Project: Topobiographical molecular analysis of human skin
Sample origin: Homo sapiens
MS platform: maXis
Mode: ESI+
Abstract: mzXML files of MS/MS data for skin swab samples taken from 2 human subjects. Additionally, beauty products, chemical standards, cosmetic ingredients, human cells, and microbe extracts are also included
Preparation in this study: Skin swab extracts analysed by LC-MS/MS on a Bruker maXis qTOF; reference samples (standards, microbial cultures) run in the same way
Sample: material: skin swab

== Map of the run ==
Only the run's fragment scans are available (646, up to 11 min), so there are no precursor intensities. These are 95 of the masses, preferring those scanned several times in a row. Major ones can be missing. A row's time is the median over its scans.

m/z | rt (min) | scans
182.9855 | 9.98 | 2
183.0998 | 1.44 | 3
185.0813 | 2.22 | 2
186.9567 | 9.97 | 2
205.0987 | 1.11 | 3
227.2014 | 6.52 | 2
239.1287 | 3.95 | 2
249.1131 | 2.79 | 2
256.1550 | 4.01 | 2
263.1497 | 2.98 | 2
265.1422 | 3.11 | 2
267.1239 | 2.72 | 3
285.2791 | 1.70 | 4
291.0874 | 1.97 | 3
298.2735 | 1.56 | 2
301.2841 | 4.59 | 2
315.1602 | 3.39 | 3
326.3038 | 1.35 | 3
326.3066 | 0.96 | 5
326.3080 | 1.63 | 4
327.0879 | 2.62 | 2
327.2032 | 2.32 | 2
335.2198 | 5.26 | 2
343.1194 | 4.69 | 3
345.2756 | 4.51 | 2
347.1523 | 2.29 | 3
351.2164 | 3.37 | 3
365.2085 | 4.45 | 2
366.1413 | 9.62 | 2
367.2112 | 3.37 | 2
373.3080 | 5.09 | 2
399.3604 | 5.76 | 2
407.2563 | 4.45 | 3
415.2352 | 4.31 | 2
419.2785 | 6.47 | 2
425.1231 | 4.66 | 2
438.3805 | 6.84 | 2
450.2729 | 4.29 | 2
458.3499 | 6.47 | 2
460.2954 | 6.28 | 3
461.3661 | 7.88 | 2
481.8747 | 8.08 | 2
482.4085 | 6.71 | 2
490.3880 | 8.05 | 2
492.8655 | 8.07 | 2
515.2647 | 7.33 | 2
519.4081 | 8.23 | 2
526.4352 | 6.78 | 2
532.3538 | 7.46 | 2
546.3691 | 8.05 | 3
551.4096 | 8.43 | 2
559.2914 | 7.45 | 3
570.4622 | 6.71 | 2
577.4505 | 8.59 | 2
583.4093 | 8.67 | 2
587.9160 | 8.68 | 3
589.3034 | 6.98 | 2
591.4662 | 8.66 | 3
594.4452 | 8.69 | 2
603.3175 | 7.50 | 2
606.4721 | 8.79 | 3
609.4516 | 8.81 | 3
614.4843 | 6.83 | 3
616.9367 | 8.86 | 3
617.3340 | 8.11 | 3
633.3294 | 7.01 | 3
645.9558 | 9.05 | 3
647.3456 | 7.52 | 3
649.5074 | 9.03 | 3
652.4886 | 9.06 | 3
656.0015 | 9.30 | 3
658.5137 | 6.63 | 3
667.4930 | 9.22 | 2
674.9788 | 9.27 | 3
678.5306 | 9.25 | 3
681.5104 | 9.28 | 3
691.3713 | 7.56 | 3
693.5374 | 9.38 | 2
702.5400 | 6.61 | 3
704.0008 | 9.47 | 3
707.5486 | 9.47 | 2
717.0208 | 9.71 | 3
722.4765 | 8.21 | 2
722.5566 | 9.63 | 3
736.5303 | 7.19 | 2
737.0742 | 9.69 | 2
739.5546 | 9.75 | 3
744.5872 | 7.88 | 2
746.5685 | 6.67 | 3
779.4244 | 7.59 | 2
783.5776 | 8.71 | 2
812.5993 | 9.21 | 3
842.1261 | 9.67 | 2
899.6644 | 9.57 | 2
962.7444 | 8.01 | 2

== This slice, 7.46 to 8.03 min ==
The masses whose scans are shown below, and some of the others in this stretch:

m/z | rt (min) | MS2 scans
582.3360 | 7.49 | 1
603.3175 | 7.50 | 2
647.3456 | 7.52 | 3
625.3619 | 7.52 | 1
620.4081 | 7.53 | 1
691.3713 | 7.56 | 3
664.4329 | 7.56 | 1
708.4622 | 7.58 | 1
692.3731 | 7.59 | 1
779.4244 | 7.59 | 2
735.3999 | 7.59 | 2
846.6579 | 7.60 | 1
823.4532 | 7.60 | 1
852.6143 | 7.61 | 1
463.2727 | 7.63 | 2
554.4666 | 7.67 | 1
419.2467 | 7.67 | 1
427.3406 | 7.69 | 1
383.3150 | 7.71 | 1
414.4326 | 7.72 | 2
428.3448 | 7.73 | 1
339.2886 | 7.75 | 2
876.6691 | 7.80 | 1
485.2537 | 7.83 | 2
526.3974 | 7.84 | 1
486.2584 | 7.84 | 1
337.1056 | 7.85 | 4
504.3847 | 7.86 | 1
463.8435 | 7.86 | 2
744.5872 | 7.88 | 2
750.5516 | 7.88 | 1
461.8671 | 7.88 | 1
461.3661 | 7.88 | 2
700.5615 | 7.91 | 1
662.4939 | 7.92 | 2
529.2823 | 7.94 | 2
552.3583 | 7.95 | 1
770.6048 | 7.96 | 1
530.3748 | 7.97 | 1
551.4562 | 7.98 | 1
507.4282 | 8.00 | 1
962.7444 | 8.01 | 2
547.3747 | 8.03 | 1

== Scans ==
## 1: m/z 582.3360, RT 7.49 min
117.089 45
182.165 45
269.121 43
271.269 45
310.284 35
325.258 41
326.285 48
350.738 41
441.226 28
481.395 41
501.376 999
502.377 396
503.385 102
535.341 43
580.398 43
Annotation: Tentative composition C26H54NaO10S+. The selected precursor is its M+1 isotope peak.

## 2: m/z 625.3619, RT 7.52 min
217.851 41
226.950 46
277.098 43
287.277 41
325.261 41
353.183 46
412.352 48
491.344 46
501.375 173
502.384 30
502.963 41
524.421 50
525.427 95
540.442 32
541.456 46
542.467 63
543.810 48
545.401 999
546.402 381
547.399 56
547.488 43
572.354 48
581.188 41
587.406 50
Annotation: [M+Na]+ of C28H58O11S; a weak lead is CCCCCCCCCCCCCCOCCOCCOCCOCCOCCOCCOCCOS(=O)(=O)O or something close to it. Likely class: Organic sulfuric acids and derivatives.
Assigned peaks:
- 287.277 C18H39S+
- 501.375 C26H54NaO7+
- 545.401 C28H58NaO8+

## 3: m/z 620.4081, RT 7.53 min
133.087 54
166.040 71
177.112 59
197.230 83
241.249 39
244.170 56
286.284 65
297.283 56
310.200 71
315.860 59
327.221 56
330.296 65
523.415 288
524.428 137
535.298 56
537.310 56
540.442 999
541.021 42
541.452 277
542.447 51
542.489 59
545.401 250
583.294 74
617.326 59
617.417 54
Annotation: Comes out with scan 2, and the two masses fit one molecule, C28H58O11S, as [M+Na]+ there and [M+NH4]+ here. So this ion is probably C28H62NO11S+.

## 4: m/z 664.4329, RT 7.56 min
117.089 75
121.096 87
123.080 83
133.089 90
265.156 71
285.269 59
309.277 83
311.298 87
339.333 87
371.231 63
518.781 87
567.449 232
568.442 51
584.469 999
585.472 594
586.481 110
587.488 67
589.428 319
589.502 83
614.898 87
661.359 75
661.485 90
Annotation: Tentative composition C30H66NO12S+.

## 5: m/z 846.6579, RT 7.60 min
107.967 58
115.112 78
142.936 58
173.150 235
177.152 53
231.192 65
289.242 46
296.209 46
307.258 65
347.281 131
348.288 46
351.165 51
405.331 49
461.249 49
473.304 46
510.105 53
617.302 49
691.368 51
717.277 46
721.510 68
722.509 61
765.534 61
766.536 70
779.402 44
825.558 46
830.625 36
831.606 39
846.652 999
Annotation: Tentative composition C43H92NO14+. This scan alone may not settle the call.

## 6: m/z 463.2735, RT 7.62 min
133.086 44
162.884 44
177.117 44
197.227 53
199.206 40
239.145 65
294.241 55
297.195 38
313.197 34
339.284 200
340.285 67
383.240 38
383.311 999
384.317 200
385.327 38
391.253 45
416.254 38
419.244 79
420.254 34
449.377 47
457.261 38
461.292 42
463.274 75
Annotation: [M+Na]+ of C21H44O7S; a weak lead is 2-[2-(2-pentadecoxyethoxy)ethoxy]ethyl hydrogen sulfate, CCCCCCCCCCCCCCCOCCOCCOCCOS(=O)(=O)O or something close to it. This scan alone may not settle the call.
Assigned peaks:
- 133.086 C6H13O3+
- 197.227 C14H29+
- 339.284 C19H40NaO3+
- 383.311 C21H44NaO4+
- 391.253 C20H39O5S+

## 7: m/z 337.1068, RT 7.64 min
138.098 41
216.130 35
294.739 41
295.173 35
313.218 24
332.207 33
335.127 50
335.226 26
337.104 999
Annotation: Tentative composition C18H18NaO5+. Another ion of the same compound would help confirm this.

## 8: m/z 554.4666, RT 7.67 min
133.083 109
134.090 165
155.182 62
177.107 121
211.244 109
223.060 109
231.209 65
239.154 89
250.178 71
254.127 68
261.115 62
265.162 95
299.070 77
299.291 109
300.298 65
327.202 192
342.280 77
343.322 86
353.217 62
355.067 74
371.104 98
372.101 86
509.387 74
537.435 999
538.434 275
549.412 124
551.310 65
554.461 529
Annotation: Tentative composition C29H64NO8+. This scan alone may not settle the call.
Assigned peaks:
- 231.209 C17H27+
- 250.178 C15H24NO2+
- 265.162 C12H25O6+
- 299.291 C19H39O2+
- 327.202 C14H31O8+
- 537.435 C29H61O8+
- 538.434 C28H60NO8+
- 554.461 C29H64NO8+ precursor

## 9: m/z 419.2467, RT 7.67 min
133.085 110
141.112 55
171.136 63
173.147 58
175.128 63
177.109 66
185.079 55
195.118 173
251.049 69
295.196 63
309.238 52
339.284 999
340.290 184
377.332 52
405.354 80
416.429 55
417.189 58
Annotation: Tentative composition C19H40NaO6S+. Another ion of the same compound would help confirm this.
Assigned peaks:
- 133.085 C6H13O3+
- 171.136 C10H19O2+
- 177.109 C8H17O4+
- 339.284 C19H40NaO3+

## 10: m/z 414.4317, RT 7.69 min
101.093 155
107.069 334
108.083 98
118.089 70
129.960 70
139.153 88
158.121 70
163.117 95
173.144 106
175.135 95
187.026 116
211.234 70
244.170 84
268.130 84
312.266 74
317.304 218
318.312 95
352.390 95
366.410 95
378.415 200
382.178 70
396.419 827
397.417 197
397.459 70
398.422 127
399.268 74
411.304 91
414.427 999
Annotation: Tentative composition C26H56NO2+.

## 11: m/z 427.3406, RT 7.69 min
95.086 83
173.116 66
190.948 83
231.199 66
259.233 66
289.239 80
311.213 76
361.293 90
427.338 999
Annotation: Tentative composition C23H48NaO5+. Another ion of the same compound would help confirm this.
Assigned peaks:
- 95.086 C7H11+
- 173.116 C9H17O3+
- 289.239 C16H33O4+
- 361.293 C20H41O5+
- 427.338 C23H48NaO5+ precursor

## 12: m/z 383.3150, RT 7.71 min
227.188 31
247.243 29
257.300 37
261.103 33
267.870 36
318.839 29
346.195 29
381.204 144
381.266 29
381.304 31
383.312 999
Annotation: Composition C21H44NaO4+; not identified further. Another ion of the same compound would help confirm this.

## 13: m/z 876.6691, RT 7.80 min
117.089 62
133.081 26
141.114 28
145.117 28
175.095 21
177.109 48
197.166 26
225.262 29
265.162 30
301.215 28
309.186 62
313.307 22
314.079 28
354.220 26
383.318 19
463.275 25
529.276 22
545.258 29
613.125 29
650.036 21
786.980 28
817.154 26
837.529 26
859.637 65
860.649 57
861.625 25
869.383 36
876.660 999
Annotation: Tentative composition C44H94NO15+. This scan alone may not settle the call.

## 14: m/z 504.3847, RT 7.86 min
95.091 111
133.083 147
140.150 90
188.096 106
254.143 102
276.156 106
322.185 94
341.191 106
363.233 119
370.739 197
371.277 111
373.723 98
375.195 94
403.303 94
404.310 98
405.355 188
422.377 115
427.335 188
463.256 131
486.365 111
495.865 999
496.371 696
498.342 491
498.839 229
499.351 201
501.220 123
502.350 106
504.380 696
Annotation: Tentative composition C27H54NO7+. This scan alone may not settle the call. Some main peaks are unassigned, so the spectrum may be mixed.

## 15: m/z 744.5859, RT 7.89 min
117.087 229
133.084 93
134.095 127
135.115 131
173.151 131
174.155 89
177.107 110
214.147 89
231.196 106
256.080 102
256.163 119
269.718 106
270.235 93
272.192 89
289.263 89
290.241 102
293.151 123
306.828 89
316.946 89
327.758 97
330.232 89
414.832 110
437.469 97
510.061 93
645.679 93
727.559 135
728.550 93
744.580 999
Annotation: Tentative composition C38H82NO12+. This scan alone may not settle the call.
Assigned peaks:
- 133.084 C6H13O3+
- 135.115 C10H15+
- 173.151 C10H21O2+
- 256.080 C11H14NO6+
- 293.151 C20H21O2+
- 727.559 C38H79O12+
- 728.550 C37H78NO12+
- 744.580 C38H82NO12+ precursor

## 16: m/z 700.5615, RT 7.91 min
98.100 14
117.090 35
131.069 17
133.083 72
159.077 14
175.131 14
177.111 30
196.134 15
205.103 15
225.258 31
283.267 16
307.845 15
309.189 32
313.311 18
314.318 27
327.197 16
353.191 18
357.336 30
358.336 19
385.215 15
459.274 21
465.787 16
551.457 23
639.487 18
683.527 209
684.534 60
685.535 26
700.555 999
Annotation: Tentative composition C36H78NO11+. This scan alone may not settle the call.
Assigned peaks:
- 117.090 C6H13O2+
- 131.069 C6H11O3+
- 133.083 C6H13O3+
- 175.131 C9H19O3+
- 177.111 C8H17O4+
- 225.258 C16H33+
- 309.189 C14H29O7+
- 313.311 C20H41O2+
- 357.336 C22H45O3+
- 459.274 C20H43O11+
- 683.527 C36H75O11+
- 700.555 C36H78NO11+ precursor
Possible structures for C36H74O11 [M+NH4]+ (probability):
- 0.30 CCCCCCCCCCCCCCCCOCCOCCOCCOCCOCCOCCOCCOCCOCCOCCO
- 0.70 not listed

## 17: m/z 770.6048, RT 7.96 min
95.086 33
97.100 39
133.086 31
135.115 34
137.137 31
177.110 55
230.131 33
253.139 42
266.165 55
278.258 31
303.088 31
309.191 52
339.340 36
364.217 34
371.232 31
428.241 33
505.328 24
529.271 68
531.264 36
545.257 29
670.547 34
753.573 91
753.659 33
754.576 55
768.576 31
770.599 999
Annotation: Tentative composition C40H84NO12+. This scan alone may not settle the call.
Assigned peaks:
- 95.086 C7H11+
- 97.100 C7H13+
- 133.086 C6H13O3+
- 135.115 C10H15+
- 177.110 C8H17O4+
- 253.139 C14H21O4+
- 303.088 C9H19O11+
- 309.191 C14H29O7+
- 371.232 C27H31O+
- 753.573 C40H81O12+
- 770.599 C40H84NO12+ precursor
Possible structures for C40H80O12 [M+NH4]+ (probability):
- 0.10 CCCCCCCCC=CCCCCCCCCOCCOCCOCCOCCOCCOCCOCCOCCOCCOCCOCCO (in silico)
- 0.90 not listed

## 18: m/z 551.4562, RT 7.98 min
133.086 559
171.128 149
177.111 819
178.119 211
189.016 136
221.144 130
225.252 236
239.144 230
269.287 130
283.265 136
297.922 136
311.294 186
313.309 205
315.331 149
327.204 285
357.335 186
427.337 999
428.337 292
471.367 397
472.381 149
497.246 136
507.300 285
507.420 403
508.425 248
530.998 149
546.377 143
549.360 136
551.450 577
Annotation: Tentative composition C30H63O8+. This scan alone may not settle the call.

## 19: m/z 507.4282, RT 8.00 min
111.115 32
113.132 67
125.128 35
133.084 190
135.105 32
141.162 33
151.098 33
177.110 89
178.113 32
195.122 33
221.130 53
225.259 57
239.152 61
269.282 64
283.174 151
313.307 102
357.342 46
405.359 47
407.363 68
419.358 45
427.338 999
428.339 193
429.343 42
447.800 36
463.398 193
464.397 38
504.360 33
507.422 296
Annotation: Tentative composition C28H59O7+.
Assigned peaks:
- 113.132 C8H17+
- 269.282 C18H37O+
- 283.174 C12H27O7+
- 313.307 C20H41O2+
- 405.359 C23H49O5+
- 427.338 C25H47O5+
- 463.398 C26H55O6+
- 507.422 C28H59O7+ precursor
Possible structures for C28H58O7 [M+H]+ (probability):
- 0.37 CCCCCCCCCCCCCCCCOCCOCCOCCOCCOCCOCCO
- 0.63 not listed

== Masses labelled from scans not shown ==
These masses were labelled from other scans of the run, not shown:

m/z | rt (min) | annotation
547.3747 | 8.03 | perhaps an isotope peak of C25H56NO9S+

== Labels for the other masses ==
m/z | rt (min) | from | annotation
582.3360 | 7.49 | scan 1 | perhaps an isotope peak of C26H54NaO10S+
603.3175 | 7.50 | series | probably an ethoxylated polymer, one of a series 44.026 Da apart in neutral mass
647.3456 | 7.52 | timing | probably [M+2Na-H]+ of the molecule that gives 625.3619 (C28H58O11S), usually a lab contaminant
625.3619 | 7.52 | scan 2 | tentatively CCCCCCCCCCCCCCOCCOCCOCCOCCOCCOCCOCCOS(=O)(=O)O or an isomer, C28H58O11S [M+Na]+, usually a lab contaminant
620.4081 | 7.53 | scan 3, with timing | probably [M+NH4]+ of the molecule that gives 625.3619 (C28H58O11S), usually a lab contaminant
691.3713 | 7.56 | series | probably an ethoxylated polymer, one of a series 44.026 Da apart in neutral mass
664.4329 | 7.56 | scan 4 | tentatively C30H66NO12S+
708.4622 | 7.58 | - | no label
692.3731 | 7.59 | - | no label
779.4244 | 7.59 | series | probably an ethoxylated polymer, one of a series 44.026 Da apart in neutral mass
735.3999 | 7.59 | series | probably an ethoxylated polymer, one of a series 44.026 Da apart in neutral mass
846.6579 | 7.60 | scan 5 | tentatively C43H92NO14+
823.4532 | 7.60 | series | probably an ethoxylated polymer, one of a series 44.026 Da apart in neutral mass
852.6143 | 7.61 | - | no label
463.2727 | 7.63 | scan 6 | tentatively 2-[2-(2-pentadecoxyethoxy)ethoxy]ethyl hydrogen sulfate or an isomer, C21H44O7S [M+Na]+, usually a lab contaminant
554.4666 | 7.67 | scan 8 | tentatively C29H64NO8+
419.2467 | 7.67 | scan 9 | tentatively C19H40NaO6S+
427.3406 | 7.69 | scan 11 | tentatively C23H48NaO5+
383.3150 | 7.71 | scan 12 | probably C21H44NaO4+
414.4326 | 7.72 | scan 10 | tentatively C26H56NO2+
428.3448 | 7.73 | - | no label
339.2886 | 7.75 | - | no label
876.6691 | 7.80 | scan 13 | tentatively C44H94NO15+
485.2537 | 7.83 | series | probably an ethoxylated polymer, one of a series 44.026 Da apart in neutral mass
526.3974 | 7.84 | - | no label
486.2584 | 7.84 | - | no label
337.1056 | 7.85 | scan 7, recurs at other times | tentatively C18H18NaO5+ (perhaps background, or a peak's tail)
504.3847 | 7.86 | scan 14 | tentatively C27H54NO7+ (the spectrum may be mixed)
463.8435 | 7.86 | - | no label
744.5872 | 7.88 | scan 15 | tentatively C38H82NO12+
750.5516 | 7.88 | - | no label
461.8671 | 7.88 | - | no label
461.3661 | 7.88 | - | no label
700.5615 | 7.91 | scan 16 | tentatively C36H78NO11+
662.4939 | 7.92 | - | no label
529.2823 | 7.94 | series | probably an ethoxylated polymer, one of a series 44.026 Da apart in neutral mass
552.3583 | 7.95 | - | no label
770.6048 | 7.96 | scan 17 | tentatively C40H84NO12+
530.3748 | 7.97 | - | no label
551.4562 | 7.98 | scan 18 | tentatively C30H63O8+
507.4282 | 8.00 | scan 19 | tentatively C28H59O7+
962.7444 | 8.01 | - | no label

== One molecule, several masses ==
- At 7.52 min, 3 masses probably come from one molecule, tentatively CCCCCCCCCCCCCCOCCOCCOCCOCCOCCOCCOCCOS(=O)(=O)O or an isomer (C28H58O11S), usually a lab contaminant: 625.3619 [M+Na]+, 620.4081 [M+NH4]+ and 647.3456 [M+2Na-H]+.